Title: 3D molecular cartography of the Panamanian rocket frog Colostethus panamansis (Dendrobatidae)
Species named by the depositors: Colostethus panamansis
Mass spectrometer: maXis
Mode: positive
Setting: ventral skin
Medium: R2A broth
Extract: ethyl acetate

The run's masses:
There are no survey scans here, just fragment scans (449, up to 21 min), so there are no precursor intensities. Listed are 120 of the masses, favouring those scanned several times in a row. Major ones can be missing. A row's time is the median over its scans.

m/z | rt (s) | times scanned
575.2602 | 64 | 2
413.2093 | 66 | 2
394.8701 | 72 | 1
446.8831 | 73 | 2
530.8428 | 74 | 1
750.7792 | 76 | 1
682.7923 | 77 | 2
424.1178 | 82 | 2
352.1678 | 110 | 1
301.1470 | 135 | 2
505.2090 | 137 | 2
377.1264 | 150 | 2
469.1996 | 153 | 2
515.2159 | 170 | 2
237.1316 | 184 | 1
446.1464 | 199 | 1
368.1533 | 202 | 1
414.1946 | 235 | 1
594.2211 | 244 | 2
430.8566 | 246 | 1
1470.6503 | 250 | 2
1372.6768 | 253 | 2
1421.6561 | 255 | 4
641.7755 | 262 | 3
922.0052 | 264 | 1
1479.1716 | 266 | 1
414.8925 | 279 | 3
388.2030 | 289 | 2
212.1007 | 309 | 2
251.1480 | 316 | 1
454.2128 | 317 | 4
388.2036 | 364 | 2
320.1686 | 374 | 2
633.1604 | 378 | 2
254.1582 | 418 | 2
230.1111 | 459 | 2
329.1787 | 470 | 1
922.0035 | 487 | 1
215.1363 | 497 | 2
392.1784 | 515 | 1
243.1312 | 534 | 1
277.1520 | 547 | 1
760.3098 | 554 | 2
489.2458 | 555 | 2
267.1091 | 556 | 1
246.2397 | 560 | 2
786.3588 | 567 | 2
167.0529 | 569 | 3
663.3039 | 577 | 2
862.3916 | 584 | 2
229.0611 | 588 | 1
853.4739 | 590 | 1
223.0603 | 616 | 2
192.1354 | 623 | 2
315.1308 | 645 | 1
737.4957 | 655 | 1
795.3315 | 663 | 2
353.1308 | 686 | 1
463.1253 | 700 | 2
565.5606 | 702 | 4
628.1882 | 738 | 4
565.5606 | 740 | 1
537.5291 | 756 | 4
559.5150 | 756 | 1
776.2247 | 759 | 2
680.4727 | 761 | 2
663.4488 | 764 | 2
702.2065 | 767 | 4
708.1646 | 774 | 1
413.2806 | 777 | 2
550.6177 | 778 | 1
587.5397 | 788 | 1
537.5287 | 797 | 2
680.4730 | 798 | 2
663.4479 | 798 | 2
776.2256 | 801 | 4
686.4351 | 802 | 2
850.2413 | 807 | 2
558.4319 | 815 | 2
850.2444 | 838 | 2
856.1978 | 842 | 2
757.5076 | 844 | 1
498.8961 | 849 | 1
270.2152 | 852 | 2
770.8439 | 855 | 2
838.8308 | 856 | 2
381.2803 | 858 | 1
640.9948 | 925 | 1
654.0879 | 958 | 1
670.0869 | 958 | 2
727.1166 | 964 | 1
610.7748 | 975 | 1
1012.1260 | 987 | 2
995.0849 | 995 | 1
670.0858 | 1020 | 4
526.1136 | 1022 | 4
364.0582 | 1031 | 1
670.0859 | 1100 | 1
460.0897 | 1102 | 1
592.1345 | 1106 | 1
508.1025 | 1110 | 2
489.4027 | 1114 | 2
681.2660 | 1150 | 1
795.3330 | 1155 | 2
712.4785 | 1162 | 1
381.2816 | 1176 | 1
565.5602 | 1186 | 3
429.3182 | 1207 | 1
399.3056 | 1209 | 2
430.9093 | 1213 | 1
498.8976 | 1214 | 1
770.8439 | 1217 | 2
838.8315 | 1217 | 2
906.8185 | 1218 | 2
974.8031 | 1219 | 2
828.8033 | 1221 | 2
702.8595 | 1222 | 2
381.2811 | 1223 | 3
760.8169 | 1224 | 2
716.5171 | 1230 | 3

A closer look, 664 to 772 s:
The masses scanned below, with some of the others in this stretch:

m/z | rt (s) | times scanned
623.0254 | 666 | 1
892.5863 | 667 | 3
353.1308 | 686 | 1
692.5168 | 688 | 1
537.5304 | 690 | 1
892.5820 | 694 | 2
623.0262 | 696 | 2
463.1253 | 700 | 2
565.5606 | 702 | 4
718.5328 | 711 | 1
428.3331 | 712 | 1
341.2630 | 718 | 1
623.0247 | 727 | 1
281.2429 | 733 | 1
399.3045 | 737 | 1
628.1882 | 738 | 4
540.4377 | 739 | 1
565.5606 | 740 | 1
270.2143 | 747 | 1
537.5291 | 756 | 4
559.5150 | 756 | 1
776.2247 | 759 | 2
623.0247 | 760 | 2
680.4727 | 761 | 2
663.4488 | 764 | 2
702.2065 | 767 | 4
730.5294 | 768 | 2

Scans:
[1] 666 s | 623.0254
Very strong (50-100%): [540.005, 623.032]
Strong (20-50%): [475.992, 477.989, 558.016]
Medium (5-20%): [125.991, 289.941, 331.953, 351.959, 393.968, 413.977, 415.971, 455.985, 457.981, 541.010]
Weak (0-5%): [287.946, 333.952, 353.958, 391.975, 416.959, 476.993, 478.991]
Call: Likely inorganic or metal-containing ion. Confidence 0.80.

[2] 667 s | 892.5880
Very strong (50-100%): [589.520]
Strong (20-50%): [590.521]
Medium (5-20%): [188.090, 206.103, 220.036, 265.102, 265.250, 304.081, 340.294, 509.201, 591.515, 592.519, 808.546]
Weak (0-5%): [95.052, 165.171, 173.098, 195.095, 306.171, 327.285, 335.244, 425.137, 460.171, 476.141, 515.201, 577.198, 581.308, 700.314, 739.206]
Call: Tentatively the lipid PI 37:3 (C46H83O13P, [M+NH4]+). Confidence 0.58.
Annotated peaks: 173.098 C12H13O+; 188.090 C8H14NO4+; 206.103 C8H16NO5+; 220.036 C7H11NO5P+; 265.102 C21H13+; 265.250 C18H33O+; 335.244 C17H35O6+; 581.308 C27H50O11P+; 589.520 C38H69O4+; 808.546 C45H79NO9P+

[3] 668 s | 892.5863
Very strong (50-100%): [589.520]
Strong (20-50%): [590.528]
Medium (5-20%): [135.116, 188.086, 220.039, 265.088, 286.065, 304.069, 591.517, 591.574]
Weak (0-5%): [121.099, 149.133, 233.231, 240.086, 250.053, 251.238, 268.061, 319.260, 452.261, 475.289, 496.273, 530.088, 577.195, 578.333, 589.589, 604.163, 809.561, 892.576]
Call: Tentative composition C46H87NO13P+. This scan alone may not settle the call. Confidence 0.65.
Annotated peaks: 135.116 C10H15+; 251.238 C17H31O+; 304.069 C11H14NO9+; 589.520 C38H69O4+; 590.528 C34H73NO4P+; 591.574 C39H75O3+

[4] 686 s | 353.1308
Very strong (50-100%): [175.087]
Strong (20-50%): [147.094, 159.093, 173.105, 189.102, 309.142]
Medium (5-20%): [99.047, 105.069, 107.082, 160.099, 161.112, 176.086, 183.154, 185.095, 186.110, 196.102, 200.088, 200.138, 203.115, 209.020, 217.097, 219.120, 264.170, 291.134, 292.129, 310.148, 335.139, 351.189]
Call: Tentative composition C16H21N2O7+. This scan alone may not settle the call. Confidence 0.66.
Annotated peaks: 105.069 C8H9+; 107.082 C3H11N2O2+; 147.094 C9H11N2+; 159.093 C10H11N2+; 175.087 C10H11N2O+; 185.095 C13H13O+; 189.102 C11H13N2O+; 209.020 C8H5N2O5+; 217.097 C12H13N2O2+; 291.134 C15H19N2O4+ (CH2O3 lost); 309.142 C15H21N2O5+ (CO2 lost)
Ranked candidates for C16H20N2O7 [M+H]+: Cc1cc2nc(C(=O)O)c(=O)n(CC(O)C(O)C(O)CO)c2cc1C: 0.30; none of these: 0.70

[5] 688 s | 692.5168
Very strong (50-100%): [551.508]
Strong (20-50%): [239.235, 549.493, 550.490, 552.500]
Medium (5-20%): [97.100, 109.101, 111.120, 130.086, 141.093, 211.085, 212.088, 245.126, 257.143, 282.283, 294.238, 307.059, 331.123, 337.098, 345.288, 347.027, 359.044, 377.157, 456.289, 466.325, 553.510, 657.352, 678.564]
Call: Tentative composition C37H75NO8P+. Confidence 0.89.
Annotated peaks: 97.100 C7H13+; 109.101 C8H13+; 130.086 C6H12NO2+; 141.093 C8H13O2+; 239.235 C16H31O+; 466.325 C23H49NO6P+; 549.493 C35H65O4+; 550.490 C31H69NO4P+; 551.508 C35H67O4+; 552.500 C34H66NO4+

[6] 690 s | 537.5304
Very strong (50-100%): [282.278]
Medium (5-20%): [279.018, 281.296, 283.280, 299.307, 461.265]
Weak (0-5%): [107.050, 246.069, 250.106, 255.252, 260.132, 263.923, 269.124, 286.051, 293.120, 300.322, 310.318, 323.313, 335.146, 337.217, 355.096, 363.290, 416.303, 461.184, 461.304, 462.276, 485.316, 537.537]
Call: Tentative composition C34H69N2O2+. This scan alone may not settle the call. Confidence 0.69.
Annotated peaks: 107.050 C7H7O+; 281.296 C18H37N2+; 282.278 C18H36NO+; 299.307 C18H39N2O+; 537.537 C34H69N2O2+ precursor
Ranked candidates for C34H68N2O2 [M+H]+: N-[2-(hexadecanoylamino)ethyl]hexadecanamide, CCCCCCCCCCCCCCCC(=O)NCCNC(=O)CCCCCCCCCCCCCCC: 0.41; none of these: 0.59

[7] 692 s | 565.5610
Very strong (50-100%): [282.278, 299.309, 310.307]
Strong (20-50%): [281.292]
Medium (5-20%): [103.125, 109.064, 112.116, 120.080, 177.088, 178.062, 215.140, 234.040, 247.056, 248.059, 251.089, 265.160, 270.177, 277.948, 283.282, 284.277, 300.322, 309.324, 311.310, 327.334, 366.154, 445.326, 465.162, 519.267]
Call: Tentatively N-[2-(hexadecanoylamino)ethyl]octadecanamide, CCCCCCCCCCCCCCCCCC(=O)NCCNC(=O)CCCCCCCCCCCCCCC or a related isomer (C36H72N2O2, [M+H]+). This scan alone may not settle the call. Confidence 0.68.
Annotated peaks: 109.064 C7H9O+; 120.080 C8H10N+; 281.292 C18H37N2+; 282.278 C18H36NO+; 299.309 C18H39N2O+; 309.324 C20H41N2+; 310.307 C20H40NO+; 327.334 C20H43N2O+

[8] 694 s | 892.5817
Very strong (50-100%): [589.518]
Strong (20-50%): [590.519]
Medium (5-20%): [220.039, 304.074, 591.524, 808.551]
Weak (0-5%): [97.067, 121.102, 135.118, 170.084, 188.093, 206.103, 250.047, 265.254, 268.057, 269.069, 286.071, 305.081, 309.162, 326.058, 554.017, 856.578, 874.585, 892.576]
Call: Tentative composition C46H87NO13P+. Confidence 0.69.
Annotated peaks: 188.093 C8H14NO4+; 265.254 C18H33O+

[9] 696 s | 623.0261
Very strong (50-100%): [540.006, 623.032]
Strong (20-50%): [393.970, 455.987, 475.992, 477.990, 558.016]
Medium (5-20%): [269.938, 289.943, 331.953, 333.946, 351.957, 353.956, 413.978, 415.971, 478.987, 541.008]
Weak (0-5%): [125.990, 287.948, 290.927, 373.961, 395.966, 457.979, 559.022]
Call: Likely inorganic or metal-containing ion. Confidence 0.80.

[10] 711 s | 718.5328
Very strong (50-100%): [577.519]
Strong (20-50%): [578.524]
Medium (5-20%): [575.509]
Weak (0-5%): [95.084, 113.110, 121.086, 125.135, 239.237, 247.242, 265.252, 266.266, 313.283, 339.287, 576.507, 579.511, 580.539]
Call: C39H77NO8P+; most likely C39H76NO8P as [M+H]+. No structure assigned. Confidence 0.94.
Annotated peaks: 575.509 C37H67O4+; 576.507 C33H71NO4P+; 577.519 C37H69O4+; 579.511 C33H72O5P+

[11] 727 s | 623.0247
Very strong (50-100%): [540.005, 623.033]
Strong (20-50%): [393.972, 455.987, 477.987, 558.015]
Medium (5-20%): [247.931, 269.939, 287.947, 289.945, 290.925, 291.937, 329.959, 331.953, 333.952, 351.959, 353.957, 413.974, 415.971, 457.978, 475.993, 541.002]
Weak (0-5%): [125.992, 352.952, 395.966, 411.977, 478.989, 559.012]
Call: Likely inorganic or metal-containing ion. Confidence 0.80.

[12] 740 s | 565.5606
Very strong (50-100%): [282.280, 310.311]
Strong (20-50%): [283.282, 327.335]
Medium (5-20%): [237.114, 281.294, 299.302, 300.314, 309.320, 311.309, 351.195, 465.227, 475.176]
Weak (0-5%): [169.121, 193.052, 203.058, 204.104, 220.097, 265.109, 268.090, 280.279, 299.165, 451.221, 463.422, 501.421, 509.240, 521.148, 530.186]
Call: C36H73N2O2+; most likely C36H72N2O2 as [M+H]+. No structure assigned. Confidence 0.95.
Annotated peaks: 169.121 C10H17O2+; 281.294 C18H37N2+; 282.280 C18H36NO+; 310.311 C20H40NO+; 311.309 C19H39N2O+; 327.335 C20H43N2O+
Ranked candidates for C36H72N2O2 [M+H]+: N-[2-(hexadecanoylamino)ethyl]octadecanamide, CCCCCCCCCCCCCCCCCC(=O)NCCNC(=O)CCCCCCCCCCCCCCC: 0.55; none of these: 0.45

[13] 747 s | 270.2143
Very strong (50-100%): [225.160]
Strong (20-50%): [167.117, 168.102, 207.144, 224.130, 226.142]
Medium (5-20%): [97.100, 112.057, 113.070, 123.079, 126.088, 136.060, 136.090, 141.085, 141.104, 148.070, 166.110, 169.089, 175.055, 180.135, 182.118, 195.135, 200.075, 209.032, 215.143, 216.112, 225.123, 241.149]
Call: Fragments with one fitting formula: 97.100 C7H13+.

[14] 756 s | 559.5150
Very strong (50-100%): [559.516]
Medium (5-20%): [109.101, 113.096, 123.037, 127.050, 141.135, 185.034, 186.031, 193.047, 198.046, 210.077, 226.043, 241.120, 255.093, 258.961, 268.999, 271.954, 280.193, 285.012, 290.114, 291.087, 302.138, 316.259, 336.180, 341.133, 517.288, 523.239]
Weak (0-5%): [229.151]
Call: The ion is C34H68N2NaO2+. This ion alone may not settle the call.

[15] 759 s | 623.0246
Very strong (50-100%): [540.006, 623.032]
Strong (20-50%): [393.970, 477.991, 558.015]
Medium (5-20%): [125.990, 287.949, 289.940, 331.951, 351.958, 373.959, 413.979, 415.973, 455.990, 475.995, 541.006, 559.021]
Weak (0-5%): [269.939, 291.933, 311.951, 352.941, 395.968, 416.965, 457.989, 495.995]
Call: Likely inorganic or metal-containing ion. Confidence 0.80.

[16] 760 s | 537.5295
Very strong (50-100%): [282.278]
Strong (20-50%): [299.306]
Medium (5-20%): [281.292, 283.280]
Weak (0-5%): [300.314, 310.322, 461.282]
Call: Tentatively N-[2-(hexadecanoylamino)ethyl]hexadecanamide, CCCCCCCCCCCCCCCC(=O)NCCNC(=O)CCCCCCCCCCCCCCC or a related isomer (C34H68N2O2, [M+H]+). Confidence 0.66.
Annotated peaks: 281.292 C18H37N2+; 282.278 C18H36NO+; 299.306 C18H39N2O+

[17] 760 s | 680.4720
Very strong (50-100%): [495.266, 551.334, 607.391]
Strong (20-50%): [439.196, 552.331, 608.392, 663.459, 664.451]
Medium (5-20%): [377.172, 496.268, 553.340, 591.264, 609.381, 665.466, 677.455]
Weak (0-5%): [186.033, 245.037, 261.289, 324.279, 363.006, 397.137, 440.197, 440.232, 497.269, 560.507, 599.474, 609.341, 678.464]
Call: Tentative composition C42H67NO4P+. Confidence 0.63.
Annotated peaks: 440.232 C26H35NO3P+; 495.266 C30H40O4P+; 551.334 C34H48O4P+; 607.391 C38H56O4P+ (C4H11N lost); 608.392 C37H55NO4P+ (C5H12 lost); 663.459 C42H64O4P+ (NH3 lost); 664.451 C41H63NO4P+ (CH4 lost)

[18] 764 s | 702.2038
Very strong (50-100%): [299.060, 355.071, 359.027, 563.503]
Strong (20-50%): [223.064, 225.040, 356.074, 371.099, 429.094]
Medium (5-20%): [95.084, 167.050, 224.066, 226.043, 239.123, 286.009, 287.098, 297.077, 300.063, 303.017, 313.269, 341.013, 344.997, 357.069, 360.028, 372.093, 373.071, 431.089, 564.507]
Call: Likely siloxane background ion. This scan alone may not settle the call. Confidence 0.84.

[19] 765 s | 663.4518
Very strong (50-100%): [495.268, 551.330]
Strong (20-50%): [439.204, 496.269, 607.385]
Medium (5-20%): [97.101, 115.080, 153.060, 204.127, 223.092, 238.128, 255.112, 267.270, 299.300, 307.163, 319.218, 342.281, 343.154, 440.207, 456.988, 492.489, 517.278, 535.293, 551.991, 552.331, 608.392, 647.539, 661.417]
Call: [M+H]+ of C42H63O4P; best candidate, uncertain: Tris(2,4-di-tert-butylphenyl)phosphate, CC(C)(C)c1ccc(OP(=O)(Oc2ccc(C(C)(C)C)cc2C(C)(C)C)Oc2ccc(C(C)(C)C)cc2C(C)(C)C)c(C(C)(C)C)c1. Confidence 0.52.
Annotated peaks: 97.101 C7H13+; 255.112 C13H20O3P+; 267.270 C18H35O+; 439.204 C26H32O4P+; 495.268 C30H40O4P+; 535.293 C33H44O4P+; 551.330 C34H48O4P+; 607.385 C38H56O4P+ (C4H8 lost)
Ranked candidates for C42H63O4P [M+H]+: Tris(2,4-di-tert-butylphenyl)phosphate, CC(C)(C)c1ccc(OP(=O)(Oc2ccc(C(C)(C)C)cc2C(C)(C)C)Oc2ccc(C(C)(C)C)cc2C(C)(C)C)c(C(C)(C)C)c1: 0.52; tris(2,6-ditert-butylphenyl) phosphate, CC(C)(C)c1cccc(C(C)(C)C)c1OP(=O)(Oc1c(C(C)(C)C)cccc1C(C)(C)C)Oc1c(C(C)(C)C)cccc1C(C)(C)C: 0.04; tris(3,4-ditert-butylphenyl) phosphate, CC(C)(C)c1ccc(OP(=O)(Oc2ccc(C(C)(C)C)c(C(C)(C)C)c2)Oc2ccc(C(C)(C)C)c(C(C)(C)C)c2)cc1C(C)(C)C: 0.04; tris(2,3-ditert-butylphenyl) phosphate, CC(C)(C)c1cccc(OP(=O)(Oc2cccc(C(C)(C)C)c2C(C)(C)C)Oc2cccc(C(C)(C)C)c2C(C)(C)C)c1C(C)(C)C: 0.04; tris(2,5-ditert-butylphenyl) phosphate, CC(C)(C)c1ccc(C(C)(C)C)c(OP(=O)(Oc2cc(C(C)(C)C)ccc2C(C)(C)C)Oc2cc(C(C)(C)C)ccc2C(C)(C)C)c1: 0.03; none of these: 0.33

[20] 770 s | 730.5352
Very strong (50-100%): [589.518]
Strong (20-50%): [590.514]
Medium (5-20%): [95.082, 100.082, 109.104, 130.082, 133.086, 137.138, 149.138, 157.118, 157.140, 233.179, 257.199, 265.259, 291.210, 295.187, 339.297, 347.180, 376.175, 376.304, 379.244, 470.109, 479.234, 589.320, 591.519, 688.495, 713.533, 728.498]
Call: [M+H]+ of PE 35:2, C40H76NO8P (rule-based lipid annotation).
Annotated peaks: 295.187 C17H27O4+; 589.518 C38H69O4+; 590.514 C37H68NO4+; 688.495 C37H71NO8P+ (C3H6 lost)

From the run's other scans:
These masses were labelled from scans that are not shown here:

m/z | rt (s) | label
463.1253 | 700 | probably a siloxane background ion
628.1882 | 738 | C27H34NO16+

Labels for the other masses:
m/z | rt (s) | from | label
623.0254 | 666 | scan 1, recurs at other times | probably an inorganic or metal-containing ion (perhaps background, or a peak's tail)
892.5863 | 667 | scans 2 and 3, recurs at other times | tentatively PI 37:3, C46H83O13P [M+NH4]+ (perhaps background, or a peak's tail)
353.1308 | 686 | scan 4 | tentatively C16H21N2O7+
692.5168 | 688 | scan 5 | tentatively C37H75NO8P+
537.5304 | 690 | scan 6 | tentatively C34H69N2O2+
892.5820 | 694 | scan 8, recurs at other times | tentatively C46H87NO13P+ (perhaps background, or a peak's tail)
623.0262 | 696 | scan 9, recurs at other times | probably an inorganic or metal-containing ion (perhaps background, or a peak's tail)
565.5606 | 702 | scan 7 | tentatively N-[2-(hexadecanoylamino)ethyl]octadecanamide or an isomer, C36H72N2O2 [M+H]+, usually a lab contaminant
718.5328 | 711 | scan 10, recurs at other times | probably C39H76NO8P [M+H]+ (perhaps background, or a peak's tail)
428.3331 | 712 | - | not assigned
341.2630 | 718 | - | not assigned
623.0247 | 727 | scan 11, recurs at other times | probably an inorganic or metal-containing ion (perhaps background, or a peak's tail)
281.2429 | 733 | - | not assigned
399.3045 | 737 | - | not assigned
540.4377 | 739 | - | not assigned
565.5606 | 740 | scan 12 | probably C36H72N2O2 [M+H]+
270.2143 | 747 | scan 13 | not assigned
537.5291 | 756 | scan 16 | tentatively N-[2-(hexadecanoylamino)ethyl]hexadecanamide or an isomer, C34H68N2O2 [M+H]+, usually a lab contaminant
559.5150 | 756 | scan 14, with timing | probably [M+Na]+ of the molecule that gives 537.5291 (tentatively N-[2-(hexadecanoylamino)ethyl]hexadecanamide or an isomer), usually a lab contaminant
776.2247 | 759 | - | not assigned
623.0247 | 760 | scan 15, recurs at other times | probably an inorganic or metal-containing ion (perhaps background, or a peak's tail)
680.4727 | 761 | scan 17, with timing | probably [M+NH4]+ of the molecule that gives 663.4488 (tentatively Tris(2,4-di-tert-butylphenyl)phosphate), usually a lab contaminant
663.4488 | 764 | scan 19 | tentatively Tris(2,4-di-tert-butylphenyl)phosphate, C42H63O4P [M+H]+, usually a lab contaminant
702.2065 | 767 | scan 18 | probably a siloxane background ion
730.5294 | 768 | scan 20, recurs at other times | PE 35:2, C40H76NO8P [M+H]+ (perhaps background, or a peak's tail)

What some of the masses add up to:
- At 756 s, 2 masses probably come from one molecule, tentatively N-[2-(hexadecanoylamino)ethyl]hexadecanamide or an isomer (C34H68N2O2), usually a lab contaminant: 537.5291 [M+H]+ and 559.5150 [M+Na]+.
- At 764 s, 2 masses probably come from one molecule, tentatively Tris(2,4-di-tert-butylphenyl)phosphate (C42H63O4P), usually a lab contaminant: 663.4488 [M+H]+ and 680.4727 [M+NH4]+.